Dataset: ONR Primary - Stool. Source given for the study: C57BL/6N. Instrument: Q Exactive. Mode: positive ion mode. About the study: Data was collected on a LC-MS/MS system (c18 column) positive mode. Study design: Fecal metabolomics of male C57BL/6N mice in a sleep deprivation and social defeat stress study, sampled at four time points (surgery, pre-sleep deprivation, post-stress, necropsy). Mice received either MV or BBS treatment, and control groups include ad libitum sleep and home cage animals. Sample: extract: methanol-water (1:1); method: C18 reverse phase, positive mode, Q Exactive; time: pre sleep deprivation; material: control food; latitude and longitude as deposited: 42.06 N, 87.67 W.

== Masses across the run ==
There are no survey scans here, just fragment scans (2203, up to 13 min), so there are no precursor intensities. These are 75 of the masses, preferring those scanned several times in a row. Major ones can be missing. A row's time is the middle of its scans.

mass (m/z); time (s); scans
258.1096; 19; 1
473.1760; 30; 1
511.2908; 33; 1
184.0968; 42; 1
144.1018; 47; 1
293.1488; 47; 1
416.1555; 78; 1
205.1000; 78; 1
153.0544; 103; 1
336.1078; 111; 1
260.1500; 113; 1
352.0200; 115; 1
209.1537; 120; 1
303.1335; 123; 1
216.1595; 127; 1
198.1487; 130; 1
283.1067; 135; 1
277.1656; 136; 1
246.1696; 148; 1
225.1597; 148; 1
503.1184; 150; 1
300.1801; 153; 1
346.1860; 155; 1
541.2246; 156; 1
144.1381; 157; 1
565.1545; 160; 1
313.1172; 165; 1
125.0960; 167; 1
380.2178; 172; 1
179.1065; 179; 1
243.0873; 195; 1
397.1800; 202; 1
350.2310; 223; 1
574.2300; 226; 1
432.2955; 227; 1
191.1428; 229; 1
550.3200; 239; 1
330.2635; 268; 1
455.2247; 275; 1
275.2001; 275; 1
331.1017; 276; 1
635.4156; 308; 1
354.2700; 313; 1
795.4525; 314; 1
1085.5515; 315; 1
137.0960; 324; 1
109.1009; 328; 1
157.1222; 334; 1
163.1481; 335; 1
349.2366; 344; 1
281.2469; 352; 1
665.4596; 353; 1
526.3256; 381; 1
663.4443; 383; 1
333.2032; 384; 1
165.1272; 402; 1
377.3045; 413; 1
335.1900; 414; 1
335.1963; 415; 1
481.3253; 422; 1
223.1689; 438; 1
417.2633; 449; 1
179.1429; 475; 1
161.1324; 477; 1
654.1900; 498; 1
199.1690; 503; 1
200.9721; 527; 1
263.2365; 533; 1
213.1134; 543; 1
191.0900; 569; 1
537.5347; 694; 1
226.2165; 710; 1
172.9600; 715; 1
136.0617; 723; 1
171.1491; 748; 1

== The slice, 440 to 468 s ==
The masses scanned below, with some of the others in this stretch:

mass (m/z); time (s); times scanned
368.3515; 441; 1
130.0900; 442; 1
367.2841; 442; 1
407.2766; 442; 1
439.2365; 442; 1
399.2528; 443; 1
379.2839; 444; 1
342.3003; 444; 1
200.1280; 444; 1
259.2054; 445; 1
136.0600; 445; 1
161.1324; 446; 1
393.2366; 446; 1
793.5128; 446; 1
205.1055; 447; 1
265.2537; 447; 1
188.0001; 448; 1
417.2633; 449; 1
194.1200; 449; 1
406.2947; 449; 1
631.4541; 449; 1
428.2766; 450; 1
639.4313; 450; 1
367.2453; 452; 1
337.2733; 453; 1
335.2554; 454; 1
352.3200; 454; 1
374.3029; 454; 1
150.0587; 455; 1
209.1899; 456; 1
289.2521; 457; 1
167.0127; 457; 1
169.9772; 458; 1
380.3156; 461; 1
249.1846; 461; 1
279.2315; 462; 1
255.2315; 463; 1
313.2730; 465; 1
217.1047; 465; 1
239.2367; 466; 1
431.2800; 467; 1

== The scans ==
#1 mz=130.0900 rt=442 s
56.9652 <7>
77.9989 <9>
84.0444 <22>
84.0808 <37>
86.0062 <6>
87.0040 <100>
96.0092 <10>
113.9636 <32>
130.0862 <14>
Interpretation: Unassigned.

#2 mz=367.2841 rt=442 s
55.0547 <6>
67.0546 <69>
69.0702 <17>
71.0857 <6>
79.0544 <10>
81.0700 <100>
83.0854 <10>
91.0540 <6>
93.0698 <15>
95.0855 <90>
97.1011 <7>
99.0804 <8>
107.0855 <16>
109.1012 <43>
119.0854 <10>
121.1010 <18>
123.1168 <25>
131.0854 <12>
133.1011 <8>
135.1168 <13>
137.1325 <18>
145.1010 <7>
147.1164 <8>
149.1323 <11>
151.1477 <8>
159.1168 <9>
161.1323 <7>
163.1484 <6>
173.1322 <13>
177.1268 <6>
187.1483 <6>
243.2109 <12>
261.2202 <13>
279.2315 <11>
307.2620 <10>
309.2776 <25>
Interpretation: The ion is C22H39O4+. Confidence 0.99.
Assigned peaks:
- 309.2776: C20H37O2+ (C2H2O2 lost)
- 307.2620: C20H35O2+ (C2H4O2 lost)
- 279.2315: C18H31O2+ (C4H8O2 lost)
- 261.2202: C18H29O+ (C4H10O3 lost)
- 187.1483: C14H19+
- 177.1268: C12H17O+ (C10H22O3 lost)
- 173.1322: C13H17+
- 163.1484: C12H19+
- 161.1323: C12H17+
- 159.1168: C12H15+
- 151.1477: C11H19+
- 149.1323: C11H17+
- 147.1164: C11H15+
- 145.1010: C11H13+
- 137.1325: C10H17+
- 135.1168: C10H15+
- 133.1011: C10H13+
- 131.0854: C10H11+
- 123.1168: C9H15+
- 121.1010: C9H13+
- 119.0854: C9H11+
- 109.1012: C8H13+
- 107.0855: C8H11+
- 99.0804: C6H11O+
- 97.1011: C7H13+
- 95.0855: C7H11+
- 93.0698: C7H9+
- 91.0540: C7H7+
- 83.0854: C6H11+
- 81.0700: C6H9+
- 79.0544: C6H7+
- 71.0857: C5H11+
- 69.0702: C5H9+
- 67.0546: C5H7+
- 55.0547: C4H7+

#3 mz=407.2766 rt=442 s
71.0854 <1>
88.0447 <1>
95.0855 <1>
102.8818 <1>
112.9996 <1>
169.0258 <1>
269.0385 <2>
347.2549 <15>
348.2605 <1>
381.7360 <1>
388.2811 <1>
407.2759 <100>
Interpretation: Ion formula probably C22H40NaO5+. Confidence 0.76.
Assigned peaks:
- 407.2759: C22H40NaO5+ precursor
- 347.2549: C20H36NaO3+ (C2H4O2 lost)
- 95.0855: C7H11+
- 71.0854: C5H11+

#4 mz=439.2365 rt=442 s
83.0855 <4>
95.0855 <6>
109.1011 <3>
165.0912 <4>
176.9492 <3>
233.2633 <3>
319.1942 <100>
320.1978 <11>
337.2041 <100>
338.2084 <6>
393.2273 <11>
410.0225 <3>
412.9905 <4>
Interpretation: Fragments with one fitting formula: 95.0855 C7H11+. Formula candidates: C21H35N4O4S+, score 0.16.

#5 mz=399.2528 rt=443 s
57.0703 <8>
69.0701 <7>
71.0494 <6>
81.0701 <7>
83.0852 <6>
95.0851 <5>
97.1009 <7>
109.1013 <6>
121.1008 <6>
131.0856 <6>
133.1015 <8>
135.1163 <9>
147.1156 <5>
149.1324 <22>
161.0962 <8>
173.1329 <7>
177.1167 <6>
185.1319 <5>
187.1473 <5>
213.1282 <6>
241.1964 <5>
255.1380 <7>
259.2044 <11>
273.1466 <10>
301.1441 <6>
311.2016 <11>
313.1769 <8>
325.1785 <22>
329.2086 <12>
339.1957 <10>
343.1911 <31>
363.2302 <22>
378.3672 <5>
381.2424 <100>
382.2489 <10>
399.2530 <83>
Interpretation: The ion is C25H35O4+. Confidence 1.00.
Assigned peaks:
- 399.2530: C25H35O4+ precursor
- 382.2489: C25H34O3+•
- 381.2424: C25H33O3+ (H2O lost)
- 363.2302: C25H31O2+ (2 H2O lost)
- 343.1911: C21H27O4+ (C4H8 lost)
- 339.1957: C22H27O3+ (C3H8O lost)
- 325.1785: C21H25O3+ (C4H10O lost)
- 311.2016: C21H27O2+ (C4H8O2 lost)
- 301.1441: C18H21O4+ (C7H14 lost)
- 255.1380: C17H19O2+ (C8H16O2 lost)
- 213.1282: C15H17O+ (C10H18O3 lost)
- 187.1473: C14H19+
- 185.1319: C14H17+
- 173.1329: C13H17+
- 161.0962: C11H13O+
- 149.1324: C11H17+
- 135.1163: C10H15+
- 133.1015: C10H13+
- 131.0856: C10H11+
- 121.1008: C9H13+
- 109.1013: C8H13+
- 97.1009: C7H13+
- 95.0851: C7H11+
- 83.0852: C6H11+
- 81.0701: C6H9+
- 71.0494: C4H7O+
- 69.0701: C5H9+
- 57.0703: C4H9+

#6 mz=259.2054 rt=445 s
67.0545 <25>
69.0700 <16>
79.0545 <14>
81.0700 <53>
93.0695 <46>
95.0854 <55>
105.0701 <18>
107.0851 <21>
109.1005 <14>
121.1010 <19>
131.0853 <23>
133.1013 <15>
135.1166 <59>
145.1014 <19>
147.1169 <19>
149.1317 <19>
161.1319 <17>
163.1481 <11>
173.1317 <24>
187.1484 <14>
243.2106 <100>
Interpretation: The ion is C18H27O+. Confidence 1.00.
Assigned peaks:
- 187.1484: C14H19+ (C4H8O lost)
- 173.1317: C13H17+ (C5H10O lost)
- 163.1481: C12H19+ (C6H8O lost)
- 161.1319: C12H17+ (C6H10O lost)
- 149.1317: C11H17+ (C7H10O lost)
- 147.1169: C11H15+ (C7H12O lost)
- 145.1014: C11H13+ (C7H14O lost)
- 135.1166: C10H15+ (C8H12O lost)
- 133.1013: C10H13+ (C8H14O lost)
- 131.0853: C10H11+ (C8H16O lost)
- 121.1010: C9H13+ (C9H14O lost)
- 109.1005: C8H13+ (C10H14O lost)
- 107.0851: C8H11+ (C10H16O lost)
- 105.0701: C8H9+ (C10H18O lost)
- 95.0854: C7H11+ (C11H16O lost)
- 93.0695: C7H9+ (C11H18O lost)
- 81.0700: C6H9+ (C12H18O lost)
- 79.0545: C6H7+ (C12H20O lost)
- 69.0700: C5H9+ (C13H18O lost)
- 67.0545: C5H7+ (C13H20O lost)

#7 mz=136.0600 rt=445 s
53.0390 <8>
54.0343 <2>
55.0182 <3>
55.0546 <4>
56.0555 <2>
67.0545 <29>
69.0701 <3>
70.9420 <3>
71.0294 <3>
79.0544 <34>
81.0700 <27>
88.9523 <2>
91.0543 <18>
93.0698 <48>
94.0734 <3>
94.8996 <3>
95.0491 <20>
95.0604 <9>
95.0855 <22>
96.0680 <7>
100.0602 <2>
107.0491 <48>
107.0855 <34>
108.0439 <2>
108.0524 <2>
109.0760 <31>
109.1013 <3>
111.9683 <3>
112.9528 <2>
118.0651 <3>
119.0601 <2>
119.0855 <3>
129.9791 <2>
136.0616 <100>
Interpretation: Fragments with one fitting formula: 69.0701 C5H9+, 67.0545 C5H7+.

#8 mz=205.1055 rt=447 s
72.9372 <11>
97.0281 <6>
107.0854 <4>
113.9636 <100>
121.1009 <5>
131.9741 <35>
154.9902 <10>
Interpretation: Fragments with one fitting formula: 121.1009 C9H13+.

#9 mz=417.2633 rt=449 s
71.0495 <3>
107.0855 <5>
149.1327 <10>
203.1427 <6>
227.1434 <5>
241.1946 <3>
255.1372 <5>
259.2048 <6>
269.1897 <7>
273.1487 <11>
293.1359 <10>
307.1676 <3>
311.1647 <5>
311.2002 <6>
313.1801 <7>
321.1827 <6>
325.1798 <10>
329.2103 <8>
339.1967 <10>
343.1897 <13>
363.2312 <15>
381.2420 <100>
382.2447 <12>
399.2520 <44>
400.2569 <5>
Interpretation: The ion is C25H37O5+. Confidence 0.98.
Assigned peaks:
- 399.2520: C25H35O4+ (H2O lost)
- 381.2420: C25H33O3+ (2 H2O lost)
- 363.2312: C25H31O2+ (3 H2O lost)
- 343.1897: C21H27O4+ (C4H10O lost)
- 329.2103: C21H29O3+ (C4H8O2 lost)
- 313.1801: C20H25O3+ (C5H12O2 lost)
- 311.2002: C21H27O2+ (C4H10O3 lost)
- 273.1487: C17H21O3+ (C8H16O2 lost)
- 269.1897: C19H25O+ (C6H12O4 lost)
- 259.2048: C18H27O+ (C7H10O4 lost)
- 255.1372: C17H19O2+ (C8H18O3 lost)
- 227.1434: C16H19O+ (C9H18O4 lost)
- 203.1427: C14H19O+
- 149.1327: C11H17+
- 107.0855: C8H11+

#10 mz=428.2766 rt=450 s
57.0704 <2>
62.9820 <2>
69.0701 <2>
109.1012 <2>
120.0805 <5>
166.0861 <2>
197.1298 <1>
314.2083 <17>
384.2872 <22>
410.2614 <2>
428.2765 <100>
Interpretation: Likely formula C24H39NO4 ([M+Na]+, ion C24H39NNaO4+). Confidence 0.73.
Assigned peaks:
- 428.2765: C24H39NNaO4+ precursor
- 384.2872: C23H39NNaO2+ (CO2 lost)
- 314.2083: C18H29NNaO2+ (C6H10O2 lost)
- 166.0861: C9H12NO2+
- 120.0805: C8H10N+
- 109.1012: C8H13+
- 69.0701: C5H9+
- 57.0704: C4H9+

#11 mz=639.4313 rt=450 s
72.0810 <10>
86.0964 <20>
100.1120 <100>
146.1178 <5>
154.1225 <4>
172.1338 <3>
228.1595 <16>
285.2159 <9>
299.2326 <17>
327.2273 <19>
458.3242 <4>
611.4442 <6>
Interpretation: Likely formula C33H58N4O8 ([M+H]+, ion C33H59N4O8+). Confidence 0.99.
Assigned peaks:
- 327.2273: C17H31N2O4+
- 299.2326: C16H31N2O3+
- 228.1595: C12H22NO3+
- 146.1178: C7H16NO2+
- 100.1120: C6H14N+
- 86.0964: C5H12N+
- 72.0810: C4H10N+

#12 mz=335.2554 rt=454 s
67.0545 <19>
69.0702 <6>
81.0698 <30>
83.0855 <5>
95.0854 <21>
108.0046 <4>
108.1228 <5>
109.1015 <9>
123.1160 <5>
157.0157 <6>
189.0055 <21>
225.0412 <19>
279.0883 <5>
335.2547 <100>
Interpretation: The ion is C19H36NaO3+. Another ion of the same compound would help confirm this. Confidence 0.93.
Assigned peaks:
- 335.2547: C19H36NaO3+ precursor
- 123.1160: C9H15+
- 109.1015: C8H13+
- 95.0854: C7H11+
- 83.0855: C6H11+
- 81.0698: C6H9+
- 69.0702: C5H9+
- 67.0545: C5H7+

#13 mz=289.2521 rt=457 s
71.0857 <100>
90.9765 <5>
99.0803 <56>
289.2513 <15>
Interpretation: The ion is C20H33O+. Confidence 0.98.
Assigned peaks:
- 289.2513: C20H33O+ precursor
- 99.0803: C6H11O+ (C14H22 lost)
- 71.0857: C5H11+

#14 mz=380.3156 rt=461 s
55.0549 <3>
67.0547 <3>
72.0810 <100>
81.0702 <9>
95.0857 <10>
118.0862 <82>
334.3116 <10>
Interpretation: Likely formula C23H41NO3 ([M+H]+, ion C23H42NO3+). Confidence 0.97. Class: Carboxylic acids and derivatives.
Assigned peaks:
- 118.0862: C5H12NO2+
- 95.0857: C7H11+
- 81.0702: C6H9+
- 72.0810: C4H10N+

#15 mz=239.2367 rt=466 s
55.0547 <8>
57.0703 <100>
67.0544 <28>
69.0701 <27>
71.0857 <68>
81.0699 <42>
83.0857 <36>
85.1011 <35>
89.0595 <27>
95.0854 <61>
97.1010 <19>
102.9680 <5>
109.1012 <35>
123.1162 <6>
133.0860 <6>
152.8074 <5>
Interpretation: The ion is C16H31O+. Confidence 1.00.
Assigned peaks:
- 123.1162: C9H15+ (C7H16O lost)
- 109.1012: C8H13+ (C8H18O lost)
- 97.1010: C7H13+ (C9H18O lost)
- 95.0854: C7H11+ (C9H20O lost)
- 85.1011: C6H13+ (C10H18O lost)
- 83.0857: C6H11+ (C10H20O lost)
- 81.0699: C6H9+ (C10H22O lost)
- 71.0857: C5H11+ (C11H20O lost)
- 69.0701: C5H9+ (C11H22O lost)
- 67.0544: C5H7+ (C11H24O lost)
- 57.0703: C4H9+ (C12H22O lost)
- 55.0547: C4H7+ (C12H24O lost)

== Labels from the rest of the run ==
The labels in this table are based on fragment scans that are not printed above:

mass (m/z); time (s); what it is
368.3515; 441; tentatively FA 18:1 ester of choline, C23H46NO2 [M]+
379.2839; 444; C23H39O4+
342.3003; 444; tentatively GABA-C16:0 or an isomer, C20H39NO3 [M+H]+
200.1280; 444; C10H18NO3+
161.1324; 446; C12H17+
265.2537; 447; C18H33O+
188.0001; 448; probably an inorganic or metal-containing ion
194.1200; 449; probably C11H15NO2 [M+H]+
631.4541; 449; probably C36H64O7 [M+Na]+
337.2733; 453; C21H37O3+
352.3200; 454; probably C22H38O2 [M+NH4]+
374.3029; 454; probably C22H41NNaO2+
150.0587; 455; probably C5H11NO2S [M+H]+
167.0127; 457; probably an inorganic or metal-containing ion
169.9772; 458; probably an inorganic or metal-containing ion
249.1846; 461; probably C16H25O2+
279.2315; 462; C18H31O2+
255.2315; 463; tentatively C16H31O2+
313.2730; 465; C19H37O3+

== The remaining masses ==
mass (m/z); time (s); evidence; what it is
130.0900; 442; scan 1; unassigned
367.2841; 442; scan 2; C22H39O4+
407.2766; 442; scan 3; tentatively C22H40NaO5+
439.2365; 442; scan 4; unassigned
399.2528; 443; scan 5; C25H35O4+
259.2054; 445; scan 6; C18H27O+
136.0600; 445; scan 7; unassigned
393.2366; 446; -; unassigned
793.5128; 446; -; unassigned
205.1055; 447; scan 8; unassigned
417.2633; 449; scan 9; C25H37O5+
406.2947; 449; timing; probably [M+H]+ of the molecule that gives 428.2766 (C24H39NO4)
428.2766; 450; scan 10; probably C24H39NO4 [M+Na]+
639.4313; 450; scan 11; probably C33H58N4O8 [M+H]+
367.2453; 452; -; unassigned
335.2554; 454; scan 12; probably C19H36NaO3+
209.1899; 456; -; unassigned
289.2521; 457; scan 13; C20H33O+
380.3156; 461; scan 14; probably C23H41NO3 [M+H]+
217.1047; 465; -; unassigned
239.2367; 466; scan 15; C16H31O+
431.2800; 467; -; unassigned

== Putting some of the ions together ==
- At 450 s, 2 masses probably come from one molecule, C24H39NO4: 428.2766 [M+Na]+ and 406.2947 [M+H]+.